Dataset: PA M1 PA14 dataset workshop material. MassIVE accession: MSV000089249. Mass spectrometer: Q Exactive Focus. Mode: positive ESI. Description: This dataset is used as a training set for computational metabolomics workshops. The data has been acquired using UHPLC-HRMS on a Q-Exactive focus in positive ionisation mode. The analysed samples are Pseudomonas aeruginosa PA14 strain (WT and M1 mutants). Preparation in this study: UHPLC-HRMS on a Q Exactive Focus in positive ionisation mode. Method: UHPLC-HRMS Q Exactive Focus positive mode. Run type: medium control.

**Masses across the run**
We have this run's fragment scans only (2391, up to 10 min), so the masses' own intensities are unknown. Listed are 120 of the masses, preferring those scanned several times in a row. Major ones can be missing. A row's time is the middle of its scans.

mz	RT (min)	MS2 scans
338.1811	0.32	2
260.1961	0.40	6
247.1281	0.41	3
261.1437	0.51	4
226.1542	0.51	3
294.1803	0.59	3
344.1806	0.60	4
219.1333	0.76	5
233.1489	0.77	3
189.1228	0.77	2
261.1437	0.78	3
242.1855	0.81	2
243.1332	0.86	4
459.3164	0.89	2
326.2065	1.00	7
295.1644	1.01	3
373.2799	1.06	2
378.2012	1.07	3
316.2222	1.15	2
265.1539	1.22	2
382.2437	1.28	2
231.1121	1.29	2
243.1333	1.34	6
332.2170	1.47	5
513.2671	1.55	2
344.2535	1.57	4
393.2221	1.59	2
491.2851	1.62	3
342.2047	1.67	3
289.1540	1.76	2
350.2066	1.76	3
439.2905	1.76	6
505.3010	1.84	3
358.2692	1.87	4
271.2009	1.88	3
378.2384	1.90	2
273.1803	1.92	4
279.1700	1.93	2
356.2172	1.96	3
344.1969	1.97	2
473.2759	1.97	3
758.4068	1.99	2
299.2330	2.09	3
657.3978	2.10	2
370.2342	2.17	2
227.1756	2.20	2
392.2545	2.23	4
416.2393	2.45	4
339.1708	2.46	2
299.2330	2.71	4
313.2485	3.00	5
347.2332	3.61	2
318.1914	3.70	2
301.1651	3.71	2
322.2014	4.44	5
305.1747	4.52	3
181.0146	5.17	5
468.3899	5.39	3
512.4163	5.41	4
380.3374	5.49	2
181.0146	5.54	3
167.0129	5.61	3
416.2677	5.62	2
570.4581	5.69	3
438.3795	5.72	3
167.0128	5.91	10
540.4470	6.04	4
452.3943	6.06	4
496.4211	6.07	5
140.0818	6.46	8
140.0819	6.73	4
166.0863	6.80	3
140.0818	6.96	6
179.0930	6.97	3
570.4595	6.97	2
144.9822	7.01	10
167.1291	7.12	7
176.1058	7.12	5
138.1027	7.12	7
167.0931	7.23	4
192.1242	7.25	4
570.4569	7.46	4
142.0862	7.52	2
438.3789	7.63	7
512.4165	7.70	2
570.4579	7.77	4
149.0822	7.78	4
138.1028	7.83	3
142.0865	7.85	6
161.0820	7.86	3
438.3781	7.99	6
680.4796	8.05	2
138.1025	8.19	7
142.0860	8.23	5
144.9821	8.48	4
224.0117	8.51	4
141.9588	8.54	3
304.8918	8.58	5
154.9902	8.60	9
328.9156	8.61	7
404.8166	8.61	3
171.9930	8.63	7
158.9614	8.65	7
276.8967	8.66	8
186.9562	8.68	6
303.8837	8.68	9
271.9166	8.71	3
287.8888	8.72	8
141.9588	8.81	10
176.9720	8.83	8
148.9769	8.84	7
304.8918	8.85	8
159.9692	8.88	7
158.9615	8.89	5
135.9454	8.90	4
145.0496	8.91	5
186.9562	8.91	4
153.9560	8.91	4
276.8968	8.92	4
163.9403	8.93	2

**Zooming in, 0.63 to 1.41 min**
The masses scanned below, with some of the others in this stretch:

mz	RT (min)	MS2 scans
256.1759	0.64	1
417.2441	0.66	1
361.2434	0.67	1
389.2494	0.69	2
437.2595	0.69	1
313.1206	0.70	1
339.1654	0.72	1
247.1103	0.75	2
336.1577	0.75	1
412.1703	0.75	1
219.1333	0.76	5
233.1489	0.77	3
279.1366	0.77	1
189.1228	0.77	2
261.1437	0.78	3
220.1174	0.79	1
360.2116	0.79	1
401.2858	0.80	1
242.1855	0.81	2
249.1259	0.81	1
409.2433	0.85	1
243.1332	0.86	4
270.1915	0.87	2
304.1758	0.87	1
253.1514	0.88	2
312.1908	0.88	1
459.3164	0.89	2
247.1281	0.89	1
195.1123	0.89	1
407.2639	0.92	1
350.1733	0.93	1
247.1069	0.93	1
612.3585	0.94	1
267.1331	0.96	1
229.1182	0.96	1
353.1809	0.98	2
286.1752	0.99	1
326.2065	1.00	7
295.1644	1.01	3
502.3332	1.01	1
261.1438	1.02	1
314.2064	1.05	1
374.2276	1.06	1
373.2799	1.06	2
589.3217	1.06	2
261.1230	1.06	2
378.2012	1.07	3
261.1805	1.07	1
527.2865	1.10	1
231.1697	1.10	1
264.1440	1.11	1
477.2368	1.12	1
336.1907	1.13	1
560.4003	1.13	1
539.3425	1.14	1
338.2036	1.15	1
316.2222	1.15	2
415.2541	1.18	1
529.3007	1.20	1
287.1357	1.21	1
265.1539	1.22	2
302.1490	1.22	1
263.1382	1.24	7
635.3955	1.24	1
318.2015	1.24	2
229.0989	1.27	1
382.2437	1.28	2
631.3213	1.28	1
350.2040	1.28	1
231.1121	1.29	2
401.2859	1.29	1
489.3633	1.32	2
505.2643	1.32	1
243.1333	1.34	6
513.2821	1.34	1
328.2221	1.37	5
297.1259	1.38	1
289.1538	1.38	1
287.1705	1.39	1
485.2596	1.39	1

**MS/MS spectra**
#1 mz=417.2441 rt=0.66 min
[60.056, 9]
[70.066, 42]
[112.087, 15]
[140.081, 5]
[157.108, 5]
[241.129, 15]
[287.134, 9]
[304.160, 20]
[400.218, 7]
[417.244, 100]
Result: Tentatively Arg-Glu-Ile, CCC(C)C(NC(=O)C(CCC(=O)O)NC(=O)C(N)CCCN=C(N)N)C(=O)O or a related isomer (C17H32N6O6, [M+H]+). Likely class: Polypeptides.
Peak assignments: 417.244 precursor | 400.218 C17H30N5O6+ (NH3 lost) | 304.160 C11H22N5O5+ | 287.134 C11H19N4O5+ | 241.129 C10H17N4O3+ | 157.108 C6H13N4O+ | 140.081 C6H10N3O+ | 112.087 C5H10N3+ | 70.066 C4H8N+
Possible structures for C17H32N6O6 [M+H]+ (probability): Arg-Glu-Ile, CCC(C)C(NC(=O)C(CCC(=O)O)NC(=O)C(N)CCCN=C(N)N)C(=O)O 18% | Arg-Glu-Leu, CC(C)CC(NC(=O)C(CCC(=O)O)NC(=O)C(N)CCCN=C(N)N)C(=O)O 11% | something else 71%

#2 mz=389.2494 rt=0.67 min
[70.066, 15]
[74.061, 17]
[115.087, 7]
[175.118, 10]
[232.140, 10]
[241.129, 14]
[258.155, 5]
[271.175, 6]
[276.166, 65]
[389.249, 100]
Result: Tentatively threonylisoleucylarginine, CCC(C)C(NC(=O)C(N)C(C)O)C(=O)NC(CCCN=C(N)N)C(=O)O or a related isomer (C16H32N6O5, [M+H]+). Likely class: Polypeptides.
Peak assignments: 389.249 precursor | 276.166 C10H22N5O4+ | 271.175 C12H23N4O3+ | 258.155 C10H20N5O3+ | 241.129 C10H17N4O3+ | 232.140 C8H18N5O3+ | 175.118 C6H15N4O2+ | 115.087 C5H11N2O+ | 74.061 C3H8NO+ | 70.066 C4H8N+

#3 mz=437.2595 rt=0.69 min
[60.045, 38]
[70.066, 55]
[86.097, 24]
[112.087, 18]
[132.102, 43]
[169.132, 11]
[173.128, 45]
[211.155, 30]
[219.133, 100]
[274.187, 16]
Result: Tentatively Serylleucine, CC(C)CC(NC(=O)C(N)CO)C(=O)O or a related isomer (C9H18N2O4, [2M+H]+). Likely class: Carboxylic acids and derivatives. This ion alone may not settle the call.
Peak assignments: 219.133 C9H19N2O4+ | 211.155 C10H19N4O+ | 173.128 C8H17N2O2+ | 132.102 C6H14NO2+ | 112.087 C5H10N3+ | 86.097 C5H12N+ | 70.066 C4H8N+ | 60.045 C2H6NO+

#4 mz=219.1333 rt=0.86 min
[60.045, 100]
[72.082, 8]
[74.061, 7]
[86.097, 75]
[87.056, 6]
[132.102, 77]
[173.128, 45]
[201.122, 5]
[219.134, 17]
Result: Elutes with scan 3, and the two masses fit one molecule, C9H18N2O4, as [2M+H]+ there and [M+H]+ here. Level 2: Serylleucine | C9H18N2O4 | [M+H]+ | CC(C)CC(NC(=O)C(N)CO)C(=O)O The spectrum does not separate it from Ser-Ile (CCC(C)C(NC(=O)C(N)CO)C(=O)O). (Organic acids and derivatives > Carboxylic acids and derivatives).
Peak assignments: 219.134 precursor | 201.122 C9H17N2O3+ (H2O lost) | 173.128 C8H17N2O2+ (CH2O2 lost) | 132.102 C6H14NO2+ (C3H5NO2 lost) | 87.056 C3H7N2O+ | 86.097 C5H12N+ | 74.061 C3H8NO+ | 72.082 C4H10N+ | 60.045 C2H6NO+

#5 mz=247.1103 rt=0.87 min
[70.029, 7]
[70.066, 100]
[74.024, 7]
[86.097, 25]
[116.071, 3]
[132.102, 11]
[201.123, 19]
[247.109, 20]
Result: Ion formula probably C10H19N2O3S+. Likely class: Carboxylic acids and derivatives.
Peak assignments: 247.109 precursor | 201.123 C9H17N2O3+ (CH2S lost) | 132.102 C6H14NO2+ | 86.097 C5H12N+ | 74.024 C2H4NO2+ | 70.066 C4H8N+ | 70.029 C3H4NO+
Possible structures for C10H18N2O3S [M+H]+ (probability): Prolyl-Methionine, CSCCC(NC(=O)C1CCCN1)C(=O)O 24% | something else 76%

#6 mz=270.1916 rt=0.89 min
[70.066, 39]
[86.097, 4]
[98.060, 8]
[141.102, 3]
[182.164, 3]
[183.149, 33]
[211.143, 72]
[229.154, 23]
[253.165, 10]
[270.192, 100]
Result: C12H24N5O2+; most likely C12H23N5O2 as [M+H]+. No structure assigned. Likely class: Carboxylic acids and derivatives.
Peak assignments: 270.192 precursor | 253.165 C12H21N4O2+ (NH3 lost) | 211.143 C11H19N2O2+ (CH5N3 lost) | 183.149 C10H19N2O+ (C2H5N3O lost) | 182.164 C10H20N3+ (C2H4N2O2 lost) | 141.102 C7H13N2O+ | 98.060 C5H8NO+ | 86.097 C5H12N+ | 70.066 C4H8N+
Possible structures for C12H23N5O2 [M+H]+ (probability): cyclo(L-Leu-Arg), CC(C)CC1NC(=O)C(CCCNC(=N)N)NC1=O 44% | CCC(C)C1NC(=O)C(CCCNC(=N)N)NC1=O (in silico) 7% | something else 49%

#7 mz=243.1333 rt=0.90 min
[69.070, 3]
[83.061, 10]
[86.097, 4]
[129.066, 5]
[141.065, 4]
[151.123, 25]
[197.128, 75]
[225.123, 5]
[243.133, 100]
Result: Composition C11H19N2O4+; not identified further. Likely class: Carboxylic acids and derivatives. Possibly formed in the source.
Peak assignments: 243.133 precursor | 225.123 C11H17N2O3+ (H2O lost) | 197.128 C10H17N2O2+ (CH2O2 lost) | 151.123 C9H15N2+ (C2H4O4 lost) | 141.065 C6H9N2O2+ | 129.066 C5H9N2O2+ | 86.097 C5H12N+ | 83.061 C4H7N2+

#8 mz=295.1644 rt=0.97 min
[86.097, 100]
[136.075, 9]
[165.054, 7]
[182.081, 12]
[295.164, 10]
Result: Composition C15H23N2O4+; not identified further. Likely class: Carboxylic acids and derivatives.
Peak assignments: 295.164 precursor | 182.081 C9H12NO3+ | 165.054 C9H9O3+ | 136.075 C8H10NO+ | 86.097 C5H12N+

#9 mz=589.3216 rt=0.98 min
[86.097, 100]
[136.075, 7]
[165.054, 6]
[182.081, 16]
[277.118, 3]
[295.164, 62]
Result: Composition C30H45N4O8+; not identified further. Likely class: Carboxylic acids and derivatives.
Peak assignments: 295.164 C15H23N2O4+ | 182.081 C9H12NO3+ | 165.054 C9H9O3+ | 136.075 C8H10NO+ | 86.097 C5H12N+

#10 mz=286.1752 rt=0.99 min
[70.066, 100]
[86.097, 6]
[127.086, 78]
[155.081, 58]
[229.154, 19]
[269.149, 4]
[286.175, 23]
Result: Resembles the [M+H]+ spectrum of diprotin A (CCC(C)C(N)C(=O)N1CCCC1C(=O)NC(C(=O)O)C(C)CC, m/z 342.2387); the precursor differs by -C4H8. Likely C13H23N3O4, observed as [M+H]+. The formula is firmer than the structure.
Peak assignments: 286.175 precursor | 229.154 C11H21N2O3+ (C2H3NO lost) | 155.081 C7H11N2O2+ | 127.086 C6H11N2O+ | 86.097 C5H12N+ | 70.066 C4H8N+

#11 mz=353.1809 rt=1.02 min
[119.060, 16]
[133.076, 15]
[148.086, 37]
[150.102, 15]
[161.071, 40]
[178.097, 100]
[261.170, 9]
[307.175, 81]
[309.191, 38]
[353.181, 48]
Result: C16H25N4O5+; most likely C16H24N4O5 as [M+H]+. No structure assigned. Likely class: Carboxylic acids and derivatives.
Peak assignments: 353.181 precursor | 309.191 C15H25N4O3+ (CO2 lost) | 307.175 C15H23N4O3+ (CH2O2 lost) | 178.097 C9H12N3O+ | 161.071 C9H9N2O+ | 150.102 C8H12N3+ | 148.086 C8H10N3+ | 133.076 C8H9N2+ | 119.060 C7H7N2+

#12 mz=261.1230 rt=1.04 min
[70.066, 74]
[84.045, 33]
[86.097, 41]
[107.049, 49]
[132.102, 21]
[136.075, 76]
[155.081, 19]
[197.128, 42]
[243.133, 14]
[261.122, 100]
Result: Level 3: C14H16N2O3 | [M+H]+ | cyclo(tyrosyl-prolyl) or isomer | O=C1NC(Cc2ccc(O)cc2)C(=O)N2CCCC12. Belongs to Carboxylic acids and derivatives.
Peak assignments: 261.122 precursor | 155.081 C7H11N2O2+ | 136.075 C8H10NO+ | 107.049 C7H7O+ | 70.066 C4H8N+

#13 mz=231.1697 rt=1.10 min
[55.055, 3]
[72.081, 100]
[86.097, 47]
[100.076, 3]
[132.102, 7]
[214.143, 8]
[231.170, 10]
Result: C11H23N2O3+; most likely C11H22N2O3 as [M+H]+. No structure assigned. Likely class: Carboxylic acids and derivatives.
Peak assignments: 231.170 precursor | 214.143 C11H20NO3+ (NH3 lost) | 132.102 C6H14NO2+ (C5H9NO lost) | 86.097 C5H12N+ | 72.081 C4H10N+
Possible structures for C11H22N2O3 [M+H]+ (probability): Valylleucine, CC(C)CC(NC(=O)C(N)C(C)C)C(=O)O 15% | ValylIsoleucine, CCC(C)C(NC(=O)C(N)C(C)C)C(=O)O 9% | something else 76%

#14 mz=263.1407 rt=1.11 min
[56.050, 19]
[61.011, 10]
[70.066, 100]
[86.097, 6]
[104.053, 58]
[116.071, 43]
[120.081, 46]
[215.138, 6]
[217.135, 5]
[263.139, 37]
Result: Composition C11H23N2O3S+; not identified further. Likely class: Carboxylic acids and derivatives.
Peak assignments: 120.081 C8H10N+ | 116.071 C5H10NO2+ | 104.053 C4H10NS+ | 86.097 C5H12N+ | 70.066 C4H8N+ | 61.011 C2H5S+ | 56.050 C3H6N+

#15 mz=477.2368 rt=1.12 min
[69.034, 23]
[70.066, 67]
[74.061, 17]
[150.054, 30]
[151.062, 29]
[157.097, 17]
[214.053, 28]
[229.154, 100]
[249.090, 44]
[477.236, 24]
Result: Composition C20H37N4O7S+; not identified further. Likely class: Polypeptides.
Peak assignments: 477.236 precursor | 229.154 C11H21N2O3+ | 157.097 C7H13N2O2+ | 150.054 C8H8NO2+ | 74.061 C3H8NO+ | 70.066 C4H8N+ | 69.034 C4H5O+

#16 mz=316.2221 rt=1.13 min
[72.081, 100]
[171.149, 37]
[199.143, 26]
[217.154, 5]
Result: Likely CC(C)C(N)C(=O)NC(C(=O)NC(C(=O)O)C(C)C)C(C)C or a close isomer (C15H29N3O4, [M+H]+). Likely class: Polypeptides.
Peak assignments: 217.154 C10H21N2O3+ (C5H9NO lost) | 199.143 C10H19N2O2+ | 171.149 C9H19N2O+ | 72.081 C4H10N+

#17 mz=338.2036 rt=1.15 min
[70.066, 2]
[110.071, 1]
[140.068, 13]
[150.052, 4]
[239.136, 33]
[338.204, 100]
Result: Elutes with scan 16, and the two masses fit one molecule, C15H29N3O4, as [M+H]+ there and [M+Na]+ here. So this ion is probably C15H29N3NaO4+.
Peak assignments: 338.204 precursor | 239.136 C10H20N2NaO3+ (C5H9NO lost) | 150.052 C6H9NNaO2+ | 140.068 C5H11NNaO2+ | 70.066 C4H8N+
Possible structures for C15H29N3O4 [M+Na]+ (probability): CC(C)C(N)C(=O)NC(C(=O)NC(C(=O)O)C(C)C)C(C)C 35% | something else 65%

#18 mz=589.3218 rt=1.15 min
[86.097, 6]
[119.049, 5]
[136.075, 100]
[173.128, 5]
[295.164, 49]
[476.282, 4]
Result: Composition C30H45N4O8+; not identified further. Likely class: Carboxylic acids and derivatives.
Peak assignments: 295.164 C15H23N2O4+ | 173.128 C8H17N2O2+ | 136.075 C8H10NO+ | 119.049 C8H7O+ | 86.097 C5H12N+

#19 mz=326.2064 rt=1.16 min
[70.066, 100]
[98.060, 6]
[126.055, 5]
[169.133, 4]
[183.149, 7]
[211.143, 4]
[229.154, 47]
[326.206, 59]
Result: C16H28N3O4+; most likely C16H27N3O4 as [M+H]+. No structure assigned.
Peak assignments: 326.206 precursor | 229.154 C11H21N2O3+ (C5H7NO lost) | 183.149 C10H19N2O+ | 126.055 C6H8NO2+ | 98.060 C5H8NO+ | 70.066 C4H8N+
Possible structures for C16H27N3O4 [M+H]+ (probability): Pro-Ile-Pro, CCC(C)C(NC(=O)C1CCCN1)C(=O)N1CCCC1C(=O)O 15% | Ile-Pro-Pro, CCC(C)C(N)C(=O)N1CCCC1C(=O)N1CCCC1C(=O)O 8% | Pro-Leu-Pro, CC(C)CC(NC(=O)C1CCCN1)C(=O)N1CCCC1C(=O)O 7% | something else 70%

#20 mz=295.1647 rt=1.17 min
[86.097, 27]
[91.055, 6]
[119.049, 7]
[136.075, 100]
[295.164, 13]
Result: Composition C15H23N2O4+; not identified further. Likely class: Carboxylic acids and derivatives. Possibly formed in the source.
Peak assignments: 295.164 precursor | 136.075 C8H10NO+ | 119.049 C8H7O+ | 91.055 C7H7+ | 86.097 C5H12N+

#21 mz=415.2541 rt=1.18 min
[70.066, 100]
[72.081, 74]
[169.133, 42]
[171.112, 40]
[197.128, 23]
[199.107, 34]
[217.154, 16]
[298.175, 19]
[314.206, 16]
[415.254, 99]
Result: C19H35N4O6+; most likely C19H34N4O6 as [M+H]+. No structure assigned. Likely class: Polypeptides.
Peak assignments: 415.254 precursor | 314.206 C15H28N3O4+ | 298.175 C14H24N3O4+ | 217.154 C10H21N2O3+ | 199.107 C9H15N2O3+ | 197.128 C10H17N2O2+ | 171.112 C8H15N2O2+ | 169.133 C9H17N2O+ | 72.081 C4H10N+ | 70.066 C4H8N+
Possible structures for C19H34N4O6 [M+H]+ (probability): CC(C)C(NC(=O)C(NC(=O)C1CCCN1C(=O)C(N)C(C)O)C(C)C)C(=O)O (in silico) 21% | something else 79%

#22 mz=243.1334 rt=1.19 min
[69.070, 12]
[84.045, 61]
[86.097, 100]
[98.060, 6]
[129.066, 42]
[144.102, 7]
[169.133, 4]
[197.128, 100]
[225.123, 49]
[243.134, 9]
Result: Composition C11H19N2O4+; not identified further. Likely class: Carboxylic acids and derivatives.
Peak assignments: 243.134 precursor | 225.123 C11H17N2O3+ (H2O lost) | 197.128 C10H17N2O2+ (CH2O2 lost) | 169.133 C9H17N2O+ (C2H2O3 lost) | 144.102 C7H14NO2+ (C4H5NO2 lost) | 129.066 C5H9N2O2+ | 98.060 C5H8NO+ | 86.097 C5H12N+ | 84.045 C4H6NO+ | 69.070 C5H9+

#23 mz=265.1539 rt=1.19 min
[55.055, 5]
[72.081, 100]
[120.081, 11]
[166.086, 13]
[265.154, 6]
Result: [M+H]+ of Valylphenylalanine (C14H20N2O3); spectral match. CC(C)C(N)C(=O)NC(Cc1ccccc1)C(=O)O. Compound class: Organic acids and derivatives > Carboxylic acids and derivatives.
Peak assignments: 265.154 precursor | 166.086 C9H12NO2+ (C5H9NO lost) | 120.081 C8H10N+ phenylalanine immonium | 72.081 C4H10N+ valine immonium | 55.055 C4H7+

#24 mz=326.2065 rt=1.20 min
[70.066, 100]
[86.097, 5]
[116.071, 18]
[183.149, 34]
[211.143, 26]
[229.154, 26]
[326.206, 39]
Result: C16H28N3O4+; most likely C16H27N3O4 as [M+H]+. No structure assigned.
Peak assignments: 326.206 precursor | 229.154 C11H21N2O3+ (C5H7NO lost) | 211.143 C11H19N2O2+ | 183.149 C10H19N2O+ | 116.071 C5H10NO2+ | 86.097 C5H12N+ | 70.066 C4H8N+
Possible structures for C16H27N3O4 [M+H]+ (probability): Pro-Ile-Pro, CCC(C)C(NC(=O)C1CCCN1)C(=O)N1CCCC1C(=O)O 15% | Ile-Pro-Pro, CCC(C)C(N)C(=O)N1CCCC1C(=O)N1CCCC1C(=O)O 8% | Pro-Leu-Pro, CC(C)CC(NC(=O)C1CCCN1)C(=O)N1CCCC1C(=O)O 7% | something else 70%

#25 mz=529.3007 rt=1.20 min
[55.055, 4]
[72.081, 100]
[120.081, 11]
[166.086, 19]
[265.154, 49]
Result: Elutes with scan 23, and together they fit one molecule, C14H20N2O3, as [M+H]+ there and [2M+H]+ here. That would make the ion C28H41N4O6+.
Peak assignments: 265.154 C14H21N2O3+ | 166.086 C9H12NO2+ | 120.081 C8H10N+ | 72.081 C4H10N+ | 55.055 C4H7+

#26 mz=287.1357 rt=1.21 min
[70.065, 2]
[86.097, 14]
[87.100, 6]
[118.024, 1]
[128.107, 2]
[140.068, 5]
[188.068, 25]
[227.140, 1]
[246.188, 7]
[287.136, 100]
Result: Comes out with scan 23, and together they fit one molecule, C14H20N2O3, as [M+H]+ there and [M+Na]+ here. That would make the ion C14H20N2NaO3+.
Peak assignments: 287.136 precursor | 188.068 C9H11NNaO2+ (C5H9NO lost) | 140.068 C5H11NNaO2+ | 128.107 C7H14NO+ | 86.097 C5H12N+ | 70.065 C4H8N+
Possible structures for C14H20N2O3 [M+Na]+ (probability): Phenylalanylvaline, CC(C)C(NC(=O)C(N)Cc1ccccc1)C(=O)O 14% | Valylphenylalanine, CC(C)C(N)C(=O)NC(Cc1ccccc1)C(=O)O 11% | CC(C)C(NC(=O)CNCc1ccccc1)C(=O)O 9% | something else 66%

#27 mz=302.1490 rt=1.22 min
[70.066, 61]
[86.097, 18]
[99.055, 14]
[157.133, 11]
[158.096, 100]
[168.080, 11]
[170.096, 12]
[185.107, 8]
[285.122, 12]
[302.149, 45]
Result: C16H20N3O3+; most likely C16H19N3O3 as [M+H]+. No structure assigned. Likely class: Harmala alkaloids.
Peak assignments: 302.149 precursor | 285.122 C16H17N2O3+ (NH3 lost) | 185.107 C12H13N2+ | 170.096 C12H12N+ | 168.080 C12H10N+ | 158.096 C11H12N+ | 99.055 C4H7N2O+ | 86.097 C5H12N+ | 70.066 C4H8N+
Possible structures for C16H19N3O3 [M+H]+ (probability): CC(NC(=O)C1Cc2c([nH]c3ccccc23)C(C)N1)C(=O)O (in silico) 18% | something else 82%

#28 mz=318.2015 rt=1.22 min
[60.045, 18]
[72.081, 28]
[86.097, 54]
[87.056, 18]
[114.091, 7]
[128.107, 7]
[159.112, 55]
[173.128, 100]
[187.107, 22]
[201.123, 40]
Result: Composition C14H28N3O5+; not identified further. Likely class: Carboxylic acids and derivatives.
Peak assignments: 201.123 C9H17N2O3+ | 187.107 C8H15N2O3+ | 173.128 C8H17N2O2+ | 159.112 C7H15N2O2+ | 128.107 C7H14NO+ | 114.091 C6H12NO+ | 87.056 C3H7N2O+ | 86.097 C5H12N+ | 72.081 C4H10N+ | 60.045 C2H6NO+

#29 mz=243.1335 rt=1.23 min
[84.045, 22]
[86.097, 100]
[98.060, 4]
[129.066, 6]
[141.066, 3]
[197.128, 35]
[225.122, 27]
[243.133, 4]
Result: C11H19N2O4+; most likely C11H18N2O4 as [M+H]+. No structure assigned. Likely class: Carboxylic acids and derivatives.
Peak assignments: 243.133 precursor | 225.122 C11H17N2O3+ (H2O lost) | 197.128 C10H17N2O2+ (CH2O2 lost) | 129.066 C5H9N2O2+ | 98.060 C5H8NO+ | 86.097 C5H12N+ | 84.045 C4H6NO+
Possible structures for C11H18N2O4 [M+H]+ (probability): 3-(5-butan-2-yl-3,6-dioxopiperazin-2-yl)propanoic acid, CCC(C)C1NC(=O)C(CCC(=O)O)NC1=O 7% | PyroglutamylIsoleucine, CCC(C)C(NC(=O)C1CCC(=O)N1)C(=O)O 6% | Pyroglutamylleucine, CC(C)CC(NC(=O)C1CCC(=O)N1)C(=O)O 5% | something else 82%

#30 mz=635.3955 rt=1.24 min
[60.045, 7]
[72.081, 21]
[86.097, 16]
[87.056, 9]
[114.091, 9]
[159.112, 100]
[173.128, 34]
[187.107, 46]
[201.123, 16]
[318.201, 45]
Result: Composition C28H55N6O10+; not identified further.
Peak assignments: 318.201 C14H28N3O5+ | 201.123 C9H17N2O3+ | 187.107 C8H15N2O3+ | 173.128 C8H17N2O2+ | 159.112 C7H15N2O2+ | 114.091 C6H12NO+ | 87.056 C3H7N2O+ | 86.097 C5H12N+ | 72.081 C4H10N+ | 60.045 C2H6NO+

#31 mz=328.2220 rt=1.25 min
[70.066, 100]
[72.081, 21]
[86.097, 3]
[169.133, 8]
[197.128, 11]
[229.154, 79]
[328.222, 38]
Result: Composition C16H30N3O4+; not identified further. Likely class: Carboxylic acids and derivatives.
Peak assignments: 328.222 precursor | 229.154 C11H21N2O3+ (C5H9NO lost) | 197.128 C10H17N2O2+ | 169.133 C9H17N2O+ | 72.081 C4H10N+ | 70.066 C4H8N+

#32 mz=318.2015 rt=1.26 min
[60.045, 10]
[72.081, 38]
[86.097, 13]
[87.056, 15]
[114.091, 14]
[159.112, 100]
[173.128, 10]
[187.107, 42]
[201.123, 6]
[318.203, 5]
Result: C14H28N3O5+; most likely C14H27N3O5 as [M+H]+. No structure assigned. Likely class: Carboxylic acids and derivatives.
Peak assignments: 318.203 precursor | 201.123 C9H17N2O3+ | 187.107 C8H15N2O3+ | 173.128 C8H17N2O2+ | 159.112 C7H15N2O2+ | 114.091 C6H12NO+ | 87.056 C3H7N2O+ | 86.097 C5H12N+ | 72.081 C4H10N+ | 60.045 C2H6NO+
Possible structures for C14H27N3O5 [M+H]+ (probability): Ser-Val-Leu, CC(C)CC(NC(=O)C(NC(=O)C(N)CO)C(C)C)C(=O)O 15% | Ser-Val-Ile, CCC(C)C(NC(=O)C(NC(=O)C(N)CO)C(C)C)C(=O)O 12% | something else 73%

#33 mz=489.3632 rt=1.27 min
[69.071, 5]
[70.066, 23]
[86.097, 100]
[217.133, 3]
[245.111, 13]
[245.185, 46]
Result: Composition C24H49N4O6+; not identified further. Likely class: Carboxylic acids and derivatives.
Peak assignments: 245.185 C12H25N2O3+ | 86.097 C5H12N+ | 70.066 C4H8N+ | 69.071 C5H9+
Possible structures for C12H24N2O3 [2M+H]+ (probability): Leucylleucine, CC(C)CC(N)C(=O)NC(CC(C)C)C(=O)O 22% | Isoleucylisoleucine, CCC(C)C(N)C(=O)NC(C(=O)O)C(C)CC 19% | H-Ile-Leu-OH, CCC(C)C(N)C(=O)NC(CC(C)C)C(=O)O 14% | H-Leu-Ile-OH, CCC(C)C(NC(=O)C(N)CC(C)C)C(=O)O 12% | something else 33%

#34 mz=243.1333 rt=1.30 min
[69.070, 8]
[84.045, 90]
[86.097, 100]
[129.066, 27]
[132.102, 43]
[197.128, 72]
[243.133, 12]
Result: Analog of Pyroglutamylvaline (CC(C)C(NC(=O)C1CCC(=O)N1)C(=O)O); mass difference +14.0157, +CH2. Ion C11H19N2O4+, neutral C11H18N2O4. Most simply one more CH2 (methylated form or homolog), position undetermined. The formula is firmer than the structure.
Peak assignments: 243.133 precursor | 197.128 C10H17N2O2+ (CH2O2 lost) | 132.102 C6H14NO2+ | 129.066 C5H9N2O2+ | 86.097 C5H12N+ | 84.045 C4H6NO+ | 69.070 C5H9+

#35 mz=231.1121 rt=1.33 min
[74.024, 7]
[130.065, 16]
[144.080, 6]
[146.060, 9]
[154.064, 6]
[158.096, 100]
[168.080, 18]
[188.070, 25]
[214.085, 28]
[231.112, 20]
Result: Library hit: Tetrahydroharman-3-carboxylic acid; C13H14N2O2; [M+H]+; CC1NC(C(=O)O)Cc2c1[nH]c1ccccc21. (Alkaloids and derivatives / Harmala alkaloids).
Peak assignments: 231.112 precursor | 214.085 C13H12NO2+ (NH3 lost) | 188.070 C11H10NO2+ (C2H5N lost) | 168.080 C12H10N+ (CH5NO2 lost) | 158.096 C11H12N+ (C2H3NO2 lost) | 154.064 C11H8N+ (C2H7NO2 lost) | 146.060 C9H8NO+ (C4H7NO lost) | 144.080 C10H10N+ (C3H5NO2 lost) | 130.065 C9H8N+ indolylmethyl (quinolinium) | 74.024 C2H4NO2+

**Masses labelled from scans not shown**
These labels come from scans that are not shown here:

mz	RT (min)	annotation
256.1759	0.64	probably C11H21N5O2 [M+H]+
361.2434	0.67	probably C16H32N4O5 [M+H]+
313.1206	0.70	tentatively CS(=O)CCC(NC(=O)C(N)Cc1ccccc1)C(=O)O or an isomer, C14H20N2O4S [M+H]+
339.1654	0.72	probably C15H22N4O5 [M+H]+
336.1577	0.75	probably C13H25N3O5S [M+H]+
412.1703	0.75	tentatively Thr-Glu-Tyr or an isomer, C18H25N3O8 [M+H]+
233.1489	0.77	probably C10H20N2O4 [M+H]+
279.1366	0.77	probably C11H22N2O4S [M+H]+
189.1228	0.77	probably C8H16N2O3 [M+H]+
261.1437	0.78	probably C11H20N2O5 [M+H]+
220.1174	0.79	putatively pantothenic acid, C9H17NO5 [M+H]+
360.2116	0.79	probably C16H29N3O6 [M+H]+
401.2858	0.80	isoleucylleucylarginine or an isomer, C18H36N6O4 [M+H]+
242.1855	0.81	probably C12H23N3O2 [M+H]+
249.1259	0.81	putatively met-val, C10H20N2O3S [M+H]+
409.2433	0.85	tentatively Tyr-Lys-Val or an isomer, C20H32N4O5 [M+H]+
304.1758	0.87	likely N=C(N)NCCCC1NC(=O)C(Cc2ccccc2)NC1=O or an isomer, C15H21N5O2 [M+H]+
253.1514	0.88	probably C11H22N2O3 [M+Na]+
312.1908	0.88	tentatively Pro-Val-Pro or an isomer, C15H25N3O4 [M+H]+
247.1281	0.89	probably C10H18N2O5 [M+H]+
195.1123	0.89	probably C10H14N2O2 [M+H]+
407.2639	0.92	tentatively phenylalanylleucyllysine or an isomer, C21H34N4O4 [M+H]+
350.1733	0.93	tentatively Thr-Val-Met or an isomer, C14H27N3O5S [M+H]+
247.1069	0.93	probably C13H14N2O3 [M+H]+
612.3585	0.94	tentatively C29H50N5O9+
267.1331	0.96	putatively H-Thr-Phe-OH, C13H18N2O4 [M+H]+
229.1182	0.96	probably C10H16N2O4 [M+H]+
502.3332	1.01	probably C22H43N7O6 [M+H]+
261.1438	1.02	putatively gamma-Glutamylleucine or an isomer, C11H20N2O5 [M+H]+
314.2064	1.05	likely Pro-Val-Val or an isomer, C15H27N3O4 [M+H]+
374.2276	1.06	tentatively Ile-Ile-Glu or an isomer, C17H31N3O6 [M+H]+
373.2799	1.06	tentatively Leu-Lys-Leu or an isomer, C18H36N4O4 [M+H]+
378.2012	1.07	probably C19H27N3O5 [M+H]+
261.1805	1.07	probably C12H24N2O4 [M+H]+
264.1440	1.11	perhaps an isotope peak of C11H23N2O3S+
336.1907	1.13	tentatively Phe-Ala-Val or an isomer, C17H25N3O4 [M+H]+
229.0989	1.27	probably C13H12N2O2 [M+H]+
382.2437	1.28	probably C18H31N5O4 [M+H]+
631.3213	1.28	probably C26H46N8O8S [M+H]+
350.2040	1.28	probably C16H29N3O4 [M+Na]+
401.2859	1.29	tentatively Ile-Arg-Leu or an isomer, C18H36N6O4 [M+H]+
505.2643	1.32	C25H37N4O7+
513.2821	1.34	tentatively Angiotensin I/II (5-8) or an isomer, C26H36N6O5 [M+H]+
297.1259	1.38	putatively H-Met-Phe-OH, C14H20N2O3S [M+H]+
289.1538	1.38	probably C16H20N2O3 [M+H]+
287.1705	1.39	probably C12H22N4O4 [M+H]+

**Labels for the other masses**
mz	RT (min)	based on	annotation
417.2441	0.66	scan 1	tentatively Arg-Glu-Ile or an isomer, C17H32N6O6 [M+H]+
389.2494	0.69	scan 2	tentatively threonylisoleucylarginine or an isomer, C16H32N6O5 [M+H]+
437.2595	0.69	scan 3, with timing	probably [2M+H]+ of the molecule that gives 219.1333 (putatively Serylleucine or an isomer)
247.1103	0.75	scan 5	tentatively C10H19N2O3S+
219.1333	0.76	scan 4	putatively Serylleucine or an isomer, C9H18N2O4 [M+H]+
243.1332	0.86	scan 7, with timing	probably [M+H-H2O]+ of the molecule that gives 261.1437 (C11H20N2O5)
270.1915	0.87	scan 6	probably C12H23N5O2 [M+H]+
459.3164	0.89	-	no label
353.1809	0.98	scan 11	probably C16H24N4O5 [M+H]+
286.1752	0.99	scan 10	probably C13H23N3O4 [M+H]+
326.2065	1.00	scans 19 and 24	probably C16H27N3O4 [M+H]+
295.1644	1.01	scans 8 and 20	C15H23N2O4+
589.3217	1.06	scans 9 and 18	C30H45N4O8+
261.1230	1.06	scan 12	tentatively cyclo(tyrosyl-prolyl) or an isomer, C14H16N2O3 [M+H]+
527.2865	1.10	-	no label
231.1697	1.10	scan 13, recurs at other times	probably C11H22N2O3 [M+H]+ (perhaps background, or a peak's tail)
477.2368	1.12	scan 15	C20H37N4O7S+
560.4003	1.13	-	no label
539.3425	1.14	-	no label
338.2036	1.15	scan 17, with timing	probably [M+Na]+ of the molecule that gives 316.2222 (likely CC(C)C(N)C(=O)NC(C(=O)NC(C(=O)O)C(C)C)C(C)C or an isomer)
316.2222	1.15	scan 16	likely CC(C)C(N)C(=O)NC(C(=O)NC(C(=O)O)C(C)C)C(C)C or an isomer, C15H29N3O4 [M+H]+
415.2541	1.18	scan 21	probably C19H34N4O6 [M+H]+
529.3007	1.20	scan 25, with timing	probably [2M+H]+ of the molecule that gives 265.1539 (putatively Valylphenylalanine)
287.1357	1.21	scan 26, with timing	probably [M+Na]+ of the molecule that gives 265.1539 (putatively Valylphenylalanine)
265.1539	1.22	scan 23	putatively Valylphenylalanine, C14H20N2O3 [M+H]+
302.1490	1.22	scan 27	probably C16H19N3O3 [M+H]+
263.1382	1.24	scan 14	C11H23N2O3S+
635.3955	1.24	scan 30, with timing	probably [2M+H]+ of the molecule that gives 318.2015 (C14H27N3O5)
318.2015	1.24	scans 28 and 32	probably C14H27N3O5 [M+H]+
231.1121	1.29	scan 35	putatively Tetrahydroharman-3-carboxylic acid, C13H14N2O2 [M+H]+
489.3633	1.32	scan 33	C24H49N4O6+
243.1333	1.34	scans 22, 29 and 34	probably C11H18N2O4 [M+H]+
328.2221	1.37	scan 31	C16H30N3O4+
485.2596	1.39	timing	probably [2M+H]+ of the molecule that gives 243.1333 (C11H18N2O4)

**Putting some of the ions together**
- At 0.76 min, 2 masses probably come from one molecule, putatively Serylleucine or an isomer (C9H18N2O4): 219.1333 [M+H]+ and 437.2595 [2M+H]+.
- At 0.78 min, 2 masses probably come from one molecule, C11H20N2O5: 261.1437 [M+H]+ and 243.1332 [M+H-H2O]+.
- At 1.15 min, 2 masses probably come from one molecule, likely CC(C)C(N)C(=O)NC(C(=O)NC(C(=O)O)C(C)C)C(C)C or an isomer (C15H29N3O4): 316.2222 [M+H]+ and 338.2036 [M+Na]+.
- At 1.22 min, 3 masses probably come from one molecule, putatively Valylphenylalanine (C14H20N2O3): 265.1539 [M+H]+, 287.1357 [M+Na]+ and 529.3007 [2M+H]+.
- At 1.24 min, 2 masses probably come from one molecule, C14H27N3O5: 318.2015 [M+H]+ and 635.3955 [2M+H]+.
- At 1.34 min, 2 masses probably come from one molecule, C11H18N2O4: 243.1333 [M+H]+ and 485.2596 [2M+H]+.